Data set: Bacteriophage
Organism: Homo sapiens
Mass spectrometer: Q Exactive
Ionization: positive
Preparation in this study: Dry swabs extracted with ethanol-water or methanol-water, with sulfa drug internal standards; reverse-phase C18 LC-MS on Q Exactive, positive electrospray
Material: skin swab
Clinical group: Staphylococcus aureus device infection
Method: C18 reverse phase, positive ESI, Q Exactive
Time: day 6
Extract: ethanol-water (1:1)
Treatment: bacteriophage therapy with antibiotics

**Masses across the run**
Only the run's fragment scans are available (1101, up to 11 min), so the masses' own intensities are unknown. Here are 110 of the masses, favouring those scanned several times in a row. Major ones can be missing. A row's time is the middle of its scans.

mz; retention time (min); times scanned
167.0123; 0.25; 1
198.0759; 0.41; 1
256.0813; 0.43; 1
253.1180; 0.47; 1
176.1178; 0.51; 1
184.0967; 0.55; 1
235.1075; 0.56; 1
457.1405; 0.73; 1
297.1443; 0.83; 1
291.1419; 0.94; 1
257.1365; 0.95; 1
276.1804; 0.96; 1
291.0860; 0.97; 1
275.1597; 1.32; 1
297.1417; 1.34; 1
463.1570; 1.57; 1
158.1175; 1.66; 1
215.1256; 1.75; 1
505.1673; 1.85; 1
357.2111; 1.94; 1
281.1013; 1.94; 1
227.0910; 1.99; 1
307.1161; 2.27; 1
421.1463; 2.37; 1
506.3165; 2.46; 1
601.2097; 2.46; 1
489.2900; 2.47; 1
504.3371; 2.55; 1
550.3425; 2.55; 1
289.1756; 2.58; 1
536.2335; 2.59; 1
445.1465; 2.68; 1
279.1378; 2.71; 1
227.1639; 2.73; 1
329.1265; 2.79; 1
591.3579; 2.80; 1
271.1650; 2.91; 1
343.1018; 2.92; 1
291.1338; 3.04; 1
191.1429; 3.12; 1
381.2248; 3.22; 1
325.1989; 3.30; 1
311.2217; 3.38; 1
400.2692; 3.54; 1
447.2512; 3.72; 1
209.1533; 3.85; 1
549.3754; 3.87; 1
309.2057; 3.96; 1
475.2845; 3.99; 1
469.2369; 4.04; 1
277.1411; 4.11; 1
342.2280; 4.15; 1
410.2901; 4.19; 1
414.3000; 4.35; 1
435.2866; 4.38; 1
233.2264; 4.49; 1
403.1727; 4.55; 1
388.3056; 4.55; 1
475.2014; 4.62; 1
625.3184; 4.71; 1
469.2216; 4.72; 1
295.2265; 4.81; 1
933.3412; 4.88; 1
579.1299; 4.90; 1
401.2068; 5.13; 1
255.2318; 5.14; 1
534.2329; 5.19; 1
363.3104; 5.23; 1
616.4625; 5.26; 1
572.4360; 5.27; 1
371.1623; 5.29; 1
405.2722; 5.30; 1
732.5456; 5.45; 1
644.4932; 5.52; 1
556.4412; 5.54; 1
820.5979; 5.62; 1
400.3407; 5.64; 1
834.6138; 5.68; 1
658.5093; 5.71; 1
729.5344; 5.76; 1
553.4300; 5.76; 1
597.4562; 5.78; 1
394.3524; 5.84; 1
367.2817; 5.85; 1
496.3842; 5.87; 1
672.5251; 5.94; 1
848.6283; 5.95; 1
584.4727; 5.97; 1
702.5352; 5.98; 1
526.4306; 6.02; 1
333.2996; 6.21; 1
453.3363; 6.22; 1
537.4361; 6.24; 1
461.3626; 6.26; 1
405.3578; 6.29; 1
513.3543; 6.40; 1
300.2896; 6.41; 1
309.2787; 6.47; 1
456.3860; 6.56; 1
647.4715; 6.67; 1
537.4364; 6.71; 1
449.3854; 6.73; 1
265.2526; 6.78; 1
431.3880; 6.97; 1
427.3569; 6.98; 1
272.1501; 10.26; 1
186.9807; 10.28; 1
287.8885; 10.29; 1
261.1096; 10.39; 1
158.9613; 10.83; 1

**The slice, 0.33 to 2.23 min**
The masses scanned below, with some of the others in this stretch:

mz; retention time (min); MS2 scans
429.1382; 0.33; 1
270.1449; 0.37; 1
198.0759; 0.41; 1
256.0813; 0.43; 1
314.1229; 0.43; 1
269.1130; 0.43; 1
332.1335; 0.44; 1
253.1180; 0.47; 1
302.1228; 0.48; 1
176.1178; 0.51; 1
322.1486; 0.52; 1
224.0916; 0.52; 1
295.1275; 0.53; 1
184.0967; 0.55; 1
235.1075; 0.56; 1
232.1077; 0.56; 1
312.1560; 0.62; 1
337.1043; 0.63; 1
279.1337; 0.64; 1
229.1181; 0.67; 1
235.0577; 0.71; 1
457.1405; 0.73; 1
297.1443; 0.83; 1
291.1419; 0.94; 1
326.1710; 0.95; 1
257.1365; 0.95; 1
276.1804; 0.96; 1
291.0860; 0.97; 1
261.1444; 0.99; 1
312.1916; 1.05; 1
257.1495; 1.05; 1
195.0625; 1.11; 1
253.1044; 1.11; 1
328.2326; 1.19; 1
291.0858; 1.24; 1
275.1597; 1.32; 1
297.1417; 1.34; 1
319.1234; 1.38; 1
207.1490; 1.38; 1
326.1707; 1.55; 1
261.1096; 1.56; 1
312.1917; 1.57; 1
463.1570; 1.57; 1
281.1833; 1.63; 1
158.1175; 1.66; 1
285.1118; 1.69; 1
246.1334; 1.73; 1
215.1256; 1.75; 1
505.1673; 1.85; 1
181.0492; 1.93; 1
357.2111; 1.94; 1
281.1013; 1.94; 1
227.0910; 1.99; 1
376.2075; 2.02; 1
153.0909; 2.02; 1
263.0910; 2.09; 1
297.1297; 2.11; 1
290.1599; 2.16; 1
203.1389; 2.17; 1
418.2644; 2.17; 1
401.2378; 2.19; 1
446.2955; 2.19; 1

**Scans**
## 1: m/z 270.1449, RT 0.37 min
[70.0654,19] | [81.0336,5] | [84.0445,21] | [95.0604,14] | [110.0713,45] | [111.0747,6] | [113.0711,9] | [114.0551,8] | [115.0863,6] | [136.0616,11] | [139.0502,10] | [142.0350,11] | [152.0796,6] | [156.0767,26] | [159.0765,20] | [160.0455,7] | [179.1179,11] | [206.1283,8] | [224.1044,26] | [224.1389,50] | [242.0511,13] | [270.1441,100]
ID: Likely formula C12H19N3O4 ([M+H]+, ion C12H20N3O4+). Likely class: Carboxylic acids and derivatives.
Structure candidates for C12H19N3O4 [M+H]+, most likely first:
10% O=C(CCCCCO)NC(Cc1cnc[nH]1)C(=O)O (in silico)
8% CCCC(O)CC(=O)NC(Cc1cnc[nH]1)C(=O)O (in silico)
82% none of these
Assigned peaks:
70.0654 C4H8N+
81.0336 C5H5O+
84.0445 C4H6NO+
95.0604 C5H7N2+
110.0713 C5H8N3+
113.0711 C5H9N2O+
114.0551 C5H8NO2+
115.0863 C5H11N2O+
139.0502 C6H7N2O2+
156.0767 C6H10N3O2+
159.0765 C6H11N2O3+
179.1179 C10H15N2O+
206.1283 C11H16N3O+
224.1389 C11H18N3O2+
270.1441 precursor

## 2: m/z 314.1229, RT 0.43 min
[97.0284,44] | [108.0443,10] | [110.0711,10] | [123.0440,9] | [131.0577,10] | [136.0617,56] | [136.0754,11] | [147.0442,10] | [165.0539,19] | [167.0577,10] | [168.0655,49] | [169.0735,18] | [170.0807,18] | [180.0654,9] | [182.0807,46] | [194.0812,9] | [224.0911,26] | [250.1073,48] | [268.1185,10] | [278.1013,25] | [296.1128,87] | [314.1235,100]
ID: Ion formula C14H20NO7+; adduct and structure open. Another ion of the same compound would help confirm this.
Assigned peaks:
97.0284 C5H5O2+
108.0443 C6H6NO+
123.0440 C7H7O2+
136.0754 C8H10NO+
147.0442 C9H7O2+
165.0539 C9H9O3+
167.0577 C8H9NO3+•
168.0655 C8H10NO3+
169.0735 C8H11NO3+•
170.0807 C8H12NO3+
180.0654 C9H10NO3+
182.0807 C9H12NO3+
194.0812 C10H12NO3+
224.0911 C11H14NO4+
250.1073 C13H16NO4+
268.1185 C13H18NO5+
278.1013 C14H16NO5+
296.1128 C14H18NO6+
314.1235 precursor

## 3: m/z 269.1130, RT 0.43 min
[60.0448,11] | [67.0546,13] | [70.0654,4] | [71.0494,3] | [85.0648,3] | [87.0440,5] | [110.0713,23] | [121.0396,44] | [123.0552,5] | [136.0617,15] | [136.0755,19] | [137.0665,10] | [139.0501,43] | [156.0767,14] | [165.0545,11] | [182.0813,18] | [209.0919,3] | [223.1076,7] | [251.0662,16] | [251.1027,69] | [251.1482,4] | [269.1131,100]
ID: Likely formula C12H16N2O5 ([M+H]+, ion C12H17N2O5+).
Assigned peaks:
60.0448 C2H6NO+
67.0546 C5H7+
70.0654 C4H8N+
71.0494 C4H7O+
85.0648 C5H9O+
87.0440 C4H7O2+
121.0396 C6H5N2O+
123.0552 C6H7N2O+
136.0755 C8H10NO+
139.0501 C6H7N2O2+
165.0545 C9H9O3+
182.0813 C9H12NO3+
209.0919 C10H13N2O3+
223.1076 C11H15N2O3+
251.1027 C12H15N2O4+
269.1131 precursor

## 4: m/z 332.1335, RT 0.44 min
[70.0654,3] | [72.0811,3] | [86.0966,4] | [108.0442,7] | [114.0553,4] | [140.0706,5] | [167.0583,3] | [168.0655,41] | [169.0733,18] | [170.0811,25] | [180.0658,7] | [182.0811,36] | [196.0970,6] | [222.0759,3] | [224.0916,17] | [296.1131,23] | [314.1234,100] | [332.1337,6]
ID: Likely formula C14H21NO8 ([M+H]+, ion C14H22NO8+).
Assigned peaks:
86.0966 C5H12N+
108.0442 C6H6NO+
140.0706 C7H10NO2+
168.0655 C8H10NO3+
169.0733 C8H11NO3+•
170.0811 C8H12NO3+
180.0658 C9H10NO3+
182.0811 C9H12NO3+
196.0970 C10H14NO3+
224.0916 C11H14NO4+
296.1131 C14H18NO6+
314.1234 C14H20NO7+
332.1337 precursor

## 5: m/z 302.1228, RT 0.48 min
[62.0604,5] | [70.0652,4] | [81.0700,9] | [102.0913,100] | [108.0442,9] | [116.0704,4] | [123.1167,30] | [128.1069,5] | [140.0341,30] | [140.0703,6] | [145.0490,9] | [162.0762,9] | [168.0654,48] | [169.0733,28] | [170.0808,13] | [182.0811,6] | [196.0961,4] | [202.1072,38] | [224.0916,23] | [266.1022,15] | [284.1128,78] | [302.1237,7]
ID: Likely formula C13H19NO7 ([M+H]+, ion C13H20NO7+).
Assigned peaks:
62.0604 C2H8NO+
70.0652 C4H8N+
81.0700 C6H9+
102.0913 C5H12NO+
108.0442 C6H6NO+
116.0704 C5H10NO2+
123.1167 C9H15+
128.1069 C7H14NO+
140.0341 C6H6NO3+
140.0703 C7H10NO2+
145.0490 C6H9O4+
162.0762 C6H12NO4+
168.0654 C8H10NO3+
169.0733 C8H11NO3+•
170.0808 C8H12NO3+
182.0811 C9H12NO3+
196.0961 C10H14NO3+
202.1072 C9H16NO4+
224.0916 C11H14NO4+
266.1022 C13H16NO5+
284.1128 C13H18NO6+
302.1237 precursor

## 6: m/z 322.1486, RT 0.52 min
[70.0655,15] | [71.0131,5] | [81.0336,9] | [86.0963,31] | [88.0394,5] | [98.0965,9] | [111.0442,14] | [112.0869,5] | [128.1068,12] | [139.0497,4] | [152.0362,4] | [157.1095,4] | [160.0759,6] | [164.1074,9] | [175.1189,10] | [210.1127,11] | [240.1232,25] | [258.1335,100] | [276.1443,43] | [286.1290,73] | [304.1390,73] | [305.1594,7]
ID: Likely formula C13H23NO8 ([M+H]+, ion C13H24NO8+). Likely class: Carboxylic acids and derivatives.
Assigned peaks:
70.0655 C4H8N+
71.0131 C3H3O2+
81.0336 C5H5O+
86.0963 C5H12N+
88.0394 C3H6NO2+
98.0965 C6H12N+
111.0442 C6H7O2+
128.1068 C7H14NO+
160.0759 C10H10NO+
164.1074 C10H14NO+
210.1127 C11H16NO3+
240.1232 C12H18NO4+
258.1335 C12H20NO5+
276.1443 C12H22NO6+
286.1290 C13H20NO6+
304.1390 C13H22NO7+

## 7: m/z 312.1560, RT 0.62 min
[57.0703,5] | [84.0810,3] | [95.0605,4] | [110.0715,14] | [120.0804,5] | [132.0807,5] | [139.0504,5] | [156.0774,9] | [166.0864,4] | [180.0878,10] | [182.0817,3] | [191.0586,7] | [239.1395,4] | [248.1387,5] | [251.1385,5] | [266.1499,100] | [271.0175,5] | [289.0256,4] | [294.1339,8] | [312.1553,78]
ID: Likely formula C14H21N3O5 ([M+H]+, ion C14H22N3O5+). Likely class: Carboxylic acids and derivatives.
Structure candidates for C14H21N3O5 [M+H]+, most likely first:
16% O=C(O)CCCCCCC(=O)NC(Cc1cnc[nH]1)C(=O)O (in silico)
84% none of these
Assigned peaks:
57.0703 C4H9+
95.0605 C5H7N2+
110.0715 C5H8N3+
120.0804 C8H10N+
132.0807 C9H10N+
139.0504 C6H7N2O2+
156.0774 C6H10N3O2+
248.1387 C13H18N3O2+
251.1385 C13H19N2O3+
266.1499 C13H20N3O3+
312.1553 precursor

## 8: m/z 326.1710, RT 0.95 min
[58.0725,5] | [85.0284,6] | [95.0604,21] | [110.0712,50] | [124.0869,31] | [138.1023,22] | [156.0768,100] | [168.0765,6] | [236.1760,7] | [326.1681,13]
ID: Likely formula C15H23N3O5 ([M+H]+, ion C15H24N3O5+). Likely class: Carboxylic acids and derivatives.
Structure candidates for C15H23N3O5 [M+H]+, most likely first:
13% O=C(O)CCCCCCCC(=O)NC(Cc1cnc[nH]1)C(=O)O (in silico)
87% none of these
Assigned peaks:
85.0284 C4H5O2+
95.0604 C5H7N2+
110.0712 C5H8N3+
124.0869 C6H10N3+
138.1023 C7H12N3+
156.0768 C6H10N3O2+
168.0765 C7H10N3O2+
236.1760 C13H22N3O+
326.1681 precursor

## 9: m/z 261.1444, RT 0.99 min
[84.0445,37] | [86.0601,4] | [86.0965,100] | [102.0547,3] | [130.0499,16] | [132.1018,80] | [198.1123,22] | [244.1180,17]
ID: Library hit: gamma-Glutamylleucine; C11H20N2O5; [M+H]+; CC(C)CC(NC(=O)CCC(N)C(=O)O)C(=O)O. A positional isomer or stereoisomer could give the same spectrum. Class: Carboxylic acids and derivatives.
Assigned peaks:
84.0445 C4H6NO+
86.0601 C4H8NO+
86.0965 C5H12N+
102.0547 C4H8NO2+
130.0499 C5H8NO3+
132.1018 C6H14NO2+
198.1123 C10H16NO3+
244.1180 C11H18NO5+

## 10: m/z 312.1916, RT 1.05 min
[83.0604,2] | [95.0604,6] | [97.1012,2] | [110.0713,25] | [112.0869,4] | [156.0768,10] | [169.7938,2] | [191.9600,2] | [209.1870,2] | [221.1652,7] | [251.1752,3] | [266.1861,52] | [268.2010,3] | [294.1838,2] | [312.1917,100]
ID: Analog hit: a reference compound | CCCCCC(C)NC(Cc1cnc[nH]1)C(=O)O | [M+H]+ | delta +58.0055 | +C2H2O2. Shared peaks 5, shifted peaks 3. Formula C15H25N3O4, [M+H]+. The scaffold is a hypothesis.
Assigned peaks:
83.0604 C4H7N2+
95.0604 C5H7N2+
110.0713 C5H8N3+
112.0869 C5H10N3+
156.0768 C6H10N3O2+
266.1861 C14H24N3O2+
268.2010 C14H26N3O2+
312.1917 precursor

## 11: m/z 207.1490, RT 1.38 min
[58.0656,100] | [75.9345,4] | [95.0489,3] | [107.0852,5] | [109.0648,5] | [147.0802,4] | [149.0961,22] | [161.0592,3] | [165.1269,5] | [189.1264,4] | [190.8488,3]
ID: Likely formula C12H18N2O ([M+H]+, ion C12H19N2O+).
Structure candidates for C12H18N2O [M+H]+, most likely first:
23% Norlidocaine, CCNCC(=O)Nc1c(C)cccc1C
7% 2-(dimethylamino)-N-(2,6-dimethylphenyl)acetamide, Cc1cccc(C)c1NC(=O)CN(C)C
70% none of these
Assigned peaks:
58.0656 C3H8N+
107.0852 C8H11+
109.0648 C7H9O+
147.0802 C10H11O+
149.0961 C10H13O+
165.1269 C11H17O+

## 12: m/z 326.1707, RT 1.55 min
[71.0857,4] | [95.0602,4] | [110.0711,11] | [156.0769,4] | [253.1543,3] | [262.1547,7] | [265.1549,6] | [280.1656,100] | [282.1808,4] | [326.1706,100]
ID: Likely formula C15H23N3O5 ([M+H]+, ion C15H24N3O5+). Likely class: Carboxylic acids and derivatives.
Structure candidates for C15H23N3O5 [M+H]+, most likely first:
20% O=C(O)CCCCCCCC(=O)NC(Cc1cnc[nH]1)C(=O)O (in silico)
80% none of these
Assigned peaks:
95.0602 C5H7N2+
110.0711 C5H8N3+
262.1547 C14H20N3O2+
265.1549 C14H21N2O3+
280.1656 C14H22N3O3+
282.1808 C14H24N3O3+
326.1706 precursor

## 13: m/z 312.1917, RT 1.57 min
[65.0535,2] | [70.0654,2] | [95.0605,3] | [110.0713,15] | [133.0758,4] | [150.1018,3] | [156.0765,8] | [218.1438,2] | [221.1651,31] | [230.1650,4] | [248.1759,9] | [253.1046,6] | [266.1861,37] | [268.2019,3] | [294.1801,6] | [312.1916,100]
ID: Likely formula C15H25N3O4 ([M+H]+, ion C15H26N3O4+). Likely class: Carboxylic acids and derivatives.
Structure candidates for C15H25N3O4 [M+H]+, most likely first:
21% CCCCCC1OC(O)CC1n1cnc(CC(N)C(=O)O)c1
4% 3-hydroxynonanoyl histidine, CCCCCCC(O)CC(=O)NC(Cc1cnc[nH]1)C(=O)O (in silico)
75% none of these
Assigned peaks:
70.0654 C4H8N+
95.0605 C5H7N2+
110.0713 C5H8N3+
133.0758 C8H9N2+
150.1018 C8H12N3+
156.0765 C6H10N3O2+
221.1651 C13H21N2O+
230.1650 C14H20N3+
248.1759 C14H22N3O+
266.1861 C14H24N3O2+
268.2019 C14H26N3O2+
312.1916 precursor

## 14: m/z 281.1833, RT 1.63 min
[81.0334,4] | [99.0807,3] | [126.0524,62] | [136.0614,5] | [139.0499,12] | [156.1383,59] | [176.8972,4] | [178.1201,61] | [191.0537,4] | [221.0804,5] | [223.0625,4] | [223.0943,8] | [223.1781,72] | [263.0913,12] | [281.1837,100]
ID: Likely formula C13H26N2O3 ([M+Na]+, ion C13H26N2NaO3+). Likely class: Carboxylic acids and derivatives.
Structure candidates for C13H26N2O3 [M+Na]+, most likely first:
45% 2-[3-(hexanoylamino)propyl-dimethylazaniumyl]acetate, CCCCCC(=O)NCCC[N+](C)(C)CC(=O)[O-]
55% none of these
Assigned peaks:
81.0334 C5H5O+
99.0807 C6H11O+
126.0524 C4H9NNaO2+
156.1383 C9H18NO+
178.1201 C9H17NNaO+
223.1781 C11H24N2NaO+
281.1837 precursor

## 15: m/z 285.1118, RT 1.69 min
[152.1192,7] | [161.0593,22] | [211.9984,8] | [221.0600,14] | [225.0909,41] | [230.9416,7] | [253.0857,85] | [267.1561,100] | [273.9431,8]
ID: Ion formula C17H17O4+; adduct and structure open.
Assigned peaks:
161.0593 C10H9O2+
221.0600 C15H9O2+
225.0909 C15H13O2+
253.0857 C16H13O3+

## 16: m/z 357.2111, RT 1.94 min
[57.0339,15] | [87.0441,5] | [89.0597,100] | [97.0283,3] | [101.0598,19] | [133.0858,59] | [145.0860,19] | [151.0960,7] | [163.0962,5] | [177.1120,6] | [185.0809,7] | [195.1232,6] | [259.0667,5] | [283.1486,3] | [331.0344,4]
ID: Likely formula C15H32O9 ([M+H]+, ion C15H33O9+). Likely class: Glycerolipids.
Structure candidates for C15H32O9 [M+H]+, most likely first:
10% 1,3-bis[2-[2-(2-hydroxyethoxy)ethoxy]ethoxy]propan-2-ol, OCCOCCOCCOCC(O)COCCOCCOCCO
7% OCCOCCOCCOCCOCC(O)COCCOCCO (in silico)
83% none of these
Assigned peaks:
57.0339 C3H5O+
87.0441 C4H7O2+
89.0597 C4H9O2+
101.0598 C5H9O2+
133.0858 C6H13O3+
145.0860 C7H13O3+
151.0960 C6H15O4+
163.0962 C7H15O4+
177.1120 C8H17O4+
185.0809 C9H13O4+
195.1232 C8H19O5+

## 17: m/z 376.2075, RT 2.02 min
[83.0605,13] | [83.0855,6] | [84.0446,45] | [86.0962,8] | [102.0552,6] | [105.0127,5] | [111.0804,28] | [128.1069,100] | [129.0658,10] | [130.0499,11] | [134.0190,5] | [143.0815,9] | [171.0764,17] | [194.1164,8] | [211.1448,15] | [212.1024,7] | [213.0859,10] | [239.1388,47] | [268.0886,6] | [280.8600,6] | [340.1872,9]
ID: Ion formula probably C16H30N3O7+.
Assigned peaks:
83.0605 C4H7N2+
83.0855 C6H11+
84.0446 C4H6NO+
86.0962 C5H12N+
102.0552 C4H8NO2+
111.0804 C7H11O+
128.1069 C7H14NO+
129.0658 C5H9N2O2+
130.0499 C5H8NO3+
143.0815 C6H11N2O2+
171.0764 C7H11N2O3+
211.1448 C11H19N2O2+
212.1024 C9H14N3O3+
239.1388 C12H19N2O3+
340.1872 C16H26N3O5+

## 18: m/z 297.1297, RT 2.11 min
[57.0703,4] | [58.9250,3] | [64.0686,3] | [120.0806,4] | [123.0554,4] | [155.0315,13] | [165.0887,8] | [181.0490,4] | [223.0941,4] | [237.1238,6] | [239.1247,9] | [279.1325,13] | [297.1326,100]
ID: Losses from the precursor: C5H8O4 to 165.0887. By mass alone: 57.0703 C4H9+.

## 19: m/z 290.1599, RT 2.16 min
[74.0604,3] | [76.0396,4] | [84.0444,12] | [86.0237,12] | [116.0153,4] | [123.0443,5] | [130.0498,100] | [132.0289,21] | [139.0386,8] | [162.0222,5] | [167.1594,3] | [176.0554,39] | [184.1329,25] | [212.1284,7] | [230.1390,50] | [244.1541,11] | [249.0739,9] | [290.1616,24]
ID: Likely formula C13H23NO6 ([M+H]+, ion C13H24NO6+). Likely class: Carboxylic acids and derivatives.
Assigned peaks:
84.0444 C4H6NO+
86.0237 C3H4NO2+
123.0443 C7H7O2+
130.0498 C5H8NO3+
132.0289 C4H6NO4+
139.0386 C7H7O3+
176.0554 C6H10NO5+
184.1329 C10H18NO2+
212.1284 C11H18NO3+
230.1390 C11H20NO4+
244.1541 C12H22NO4+
290.1616 precursor

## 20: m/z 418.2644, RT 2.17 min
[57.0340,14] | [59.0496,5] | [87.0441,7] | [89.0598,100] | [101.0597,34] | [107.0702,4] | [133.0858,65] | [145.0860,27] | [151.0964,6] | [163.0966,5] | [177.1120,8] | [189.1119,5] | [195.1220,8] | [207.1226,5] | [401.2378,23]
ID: Likely formula C17H36O10 ([M+NH4]+, ion C17H40NO10+). Likely class: Glycerolipids.
Structure candidates for C17H36O10 [M+NH4]+, most likely first:
8% OCCOCCOCCOCCOCCOCC(O)COCCOCCO (in silico)
7% OCCOCCOCCOCCOCC(O)COCCOCCOCCO (in silico)
85% none of these
Assigned peaks:
57.0340 C3H5O+
59.0496 C3H7O+
87.0441 C4H7O2+
89.0598 C4H9O2+
101.0597 C5H9O2+
107.0702 C4H11O3+
133.0858 C6H13O3+
145.0860 C7H13O3+
151.0964 C6H15O4+
163.0966 C7H15O4+
177.1120 C8H17O4+
189.1119 C9H17O4+
195.1220 C8H19O5+
207.1226 C9H19O5+
401.2378 C17H37O10+

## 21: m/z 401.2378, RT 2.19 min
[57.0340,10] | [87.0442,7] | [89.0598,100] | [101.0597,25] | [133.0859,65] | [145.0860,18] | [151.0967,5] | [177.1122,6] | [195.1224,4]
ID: Elutes with scan 20, and the two masses fit one molecule, C17H36O10, as [M+NH4]+ there and [M+H]+ here. So this ion is probably C17H37O10+.
Structure candidates for C17H36O10 [M+H]+, most likely first:
8% OCCOCCOCCOCCOCC(O)COCCOCCOCCO (in silico)
3% OCCOCCOCCOCCOCC(CO)OCCOCCOCCO (in silico)
89% none of these
Assigned peaks:
57.0340 C3H5O+
87.0442 C4H7O2+
89.0598 C4H9O2+
101.0597 C5H9O2+
133.0859 C6H13O3+
145.0860 C7H13O3+
151.0967 C6H15O4+
177.1122 C8H17O4+

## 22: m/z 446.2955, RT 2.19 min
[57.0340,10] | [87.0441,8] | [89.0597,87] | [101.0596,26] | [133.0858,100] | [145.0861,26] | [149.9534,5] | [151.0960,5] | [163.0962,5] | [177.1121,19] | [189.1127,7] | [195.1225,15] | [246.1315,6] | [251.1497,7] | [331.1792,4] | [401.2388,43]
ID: Likely formula C19H40O10 ([M+NH4]+, ion C19H44NO10+).
Assigned peaks:
57.0340 C3H5O+
87.0441 C4H7O2+
89.0597 C4H9O2+
101.0596 C5H9O2+
133.0858 C6H13O3+
145.0861 C7H13O3+
151.0960 C6H15O4+
163.0962 C7H15O4+
177.1121 C8H17O4+
189.1127 C9H17O4+
195.1225 C8H19O5+
401.2388 C17H37O10+

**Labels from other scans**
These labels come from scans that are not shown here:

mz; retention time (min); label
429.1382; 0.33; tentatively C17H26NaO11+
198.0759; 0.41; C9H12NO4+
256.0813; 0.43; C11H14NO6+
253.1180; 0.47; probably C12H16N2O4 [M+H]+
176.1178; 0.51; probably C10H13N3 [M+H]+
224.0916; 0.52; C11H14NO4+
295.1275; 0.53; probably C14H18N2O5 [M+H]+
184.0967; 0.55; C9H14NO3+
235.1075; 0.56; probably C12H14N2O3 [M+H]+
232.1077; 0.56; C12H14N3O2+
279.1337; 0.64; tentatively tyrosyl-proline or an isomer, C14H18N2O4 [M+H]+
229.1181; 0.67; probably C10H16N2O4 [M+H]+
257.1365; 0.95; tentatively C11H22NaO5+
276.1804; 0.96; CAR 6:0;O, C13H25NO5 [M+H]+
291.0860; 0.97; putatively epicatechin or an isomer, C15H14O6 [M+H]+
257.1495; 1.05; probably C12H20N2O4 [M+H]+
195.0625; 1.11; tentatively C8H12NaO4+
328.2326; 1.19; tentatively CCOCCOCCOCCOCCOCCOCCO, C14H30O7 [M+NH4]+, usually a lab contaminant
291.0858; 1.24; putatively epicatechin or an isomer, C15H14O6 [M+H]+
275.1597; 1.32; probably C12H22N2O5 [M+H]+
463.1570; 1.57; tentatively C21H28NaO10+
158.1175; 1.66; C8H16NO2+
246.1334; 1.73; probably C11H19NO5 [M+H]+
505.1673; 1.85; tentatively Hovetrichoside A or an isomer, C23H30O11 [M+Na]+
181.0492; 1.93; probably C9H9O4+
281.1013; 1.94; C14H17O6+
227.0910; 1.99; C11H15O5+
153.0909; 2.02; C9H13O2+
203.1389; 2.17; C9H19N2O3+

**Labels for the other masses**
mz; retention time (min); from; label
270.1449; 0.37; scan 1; probably C12H19N3O4 [M+H]+
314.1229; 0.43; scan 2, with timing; probably [M+H-H2O]+ of the molecule that gives 332.1335 (C14H21NO8)
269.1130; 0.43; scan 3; probably C12H16N2O5 [M+H]+
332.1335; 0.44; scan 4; probably C14H21NO8 [M+H]+
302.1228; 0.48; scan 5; probably C13H19NO7 [M+H]+
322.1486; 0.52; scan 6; probably C13H23NO8 [M+H]+
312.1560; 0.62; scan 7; probably C14H21N3O5 [M+H]+
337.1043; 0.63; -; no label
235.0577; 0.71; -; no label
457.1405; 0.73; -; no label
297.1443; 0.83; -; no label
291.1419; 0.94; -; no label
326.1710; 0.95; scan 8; probably C15H23N3O5 [M+H]+
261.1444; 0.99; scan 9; putatively gamma-Glutamylleucine or an isomer, C11H20N2O5 [M+H]+
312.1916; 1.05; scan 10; probably C15H25N3O4 [M+H]+
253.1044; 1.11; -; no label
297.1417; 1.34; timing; probably [M+Na]+ of the molecule that gives 275.1597 (C12H22N2O5)
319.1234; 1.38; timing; probably [M+2Na-H]+ of the molecule that gives 275.1597 (C12H22N2O5)
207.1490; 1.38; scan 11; probably C12H18N2O [M+H]+
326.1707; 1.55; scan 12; probably C15H23N3O5 [M+H]+
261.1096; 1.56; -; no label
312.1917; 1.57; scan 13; probably C15H25N3O4 [M+H]+
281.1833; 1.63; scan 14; probably C13H26N2O3 [M+Na]+
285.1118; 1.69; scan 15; C17H17O4+
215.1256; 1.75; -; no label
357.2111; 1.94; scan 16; probably C15H32O9 [M+H]+, in a PEG-type series, so probably a contaminant
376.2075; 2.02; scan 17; tentatively C16H30N3O7+
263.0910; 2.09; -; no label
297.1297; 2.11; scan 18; no label
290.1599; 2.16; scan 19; probably C13H23NO6 [M+H]+
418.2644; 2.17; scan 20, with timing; probably [M+NH4]+ of the molecule that gives 401.2378 (C17H36O10), in a PEG-type series, so probably a contaminant
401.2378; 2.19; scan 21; probably C17H36O10 [M+H]+, in a PEG-type series, so probably a contaminant
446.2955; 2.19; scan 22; probably C19H40O10 [M+NH4]+

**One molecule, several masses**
- At 0.44 min, 2 masses probably come from one molecule, C14H21NO8: 332.1335 [M+H]+ and 314.1229 [M+H-H2O]+.
- At 1.32 min, 3 masses probably come from one molecule, C12H22N2O5: 275.1597 [M+H]+, 297.1417 [M+Na]+ and 319.1234 [M+2Na-H]+.
- At 2.19 min, 2 masses probably come from one molecule, C17H36O10, in a PEG-type series, so probably a contaminant: 401.2378 [M+H]+ and 418.2644 [M+NH4]+.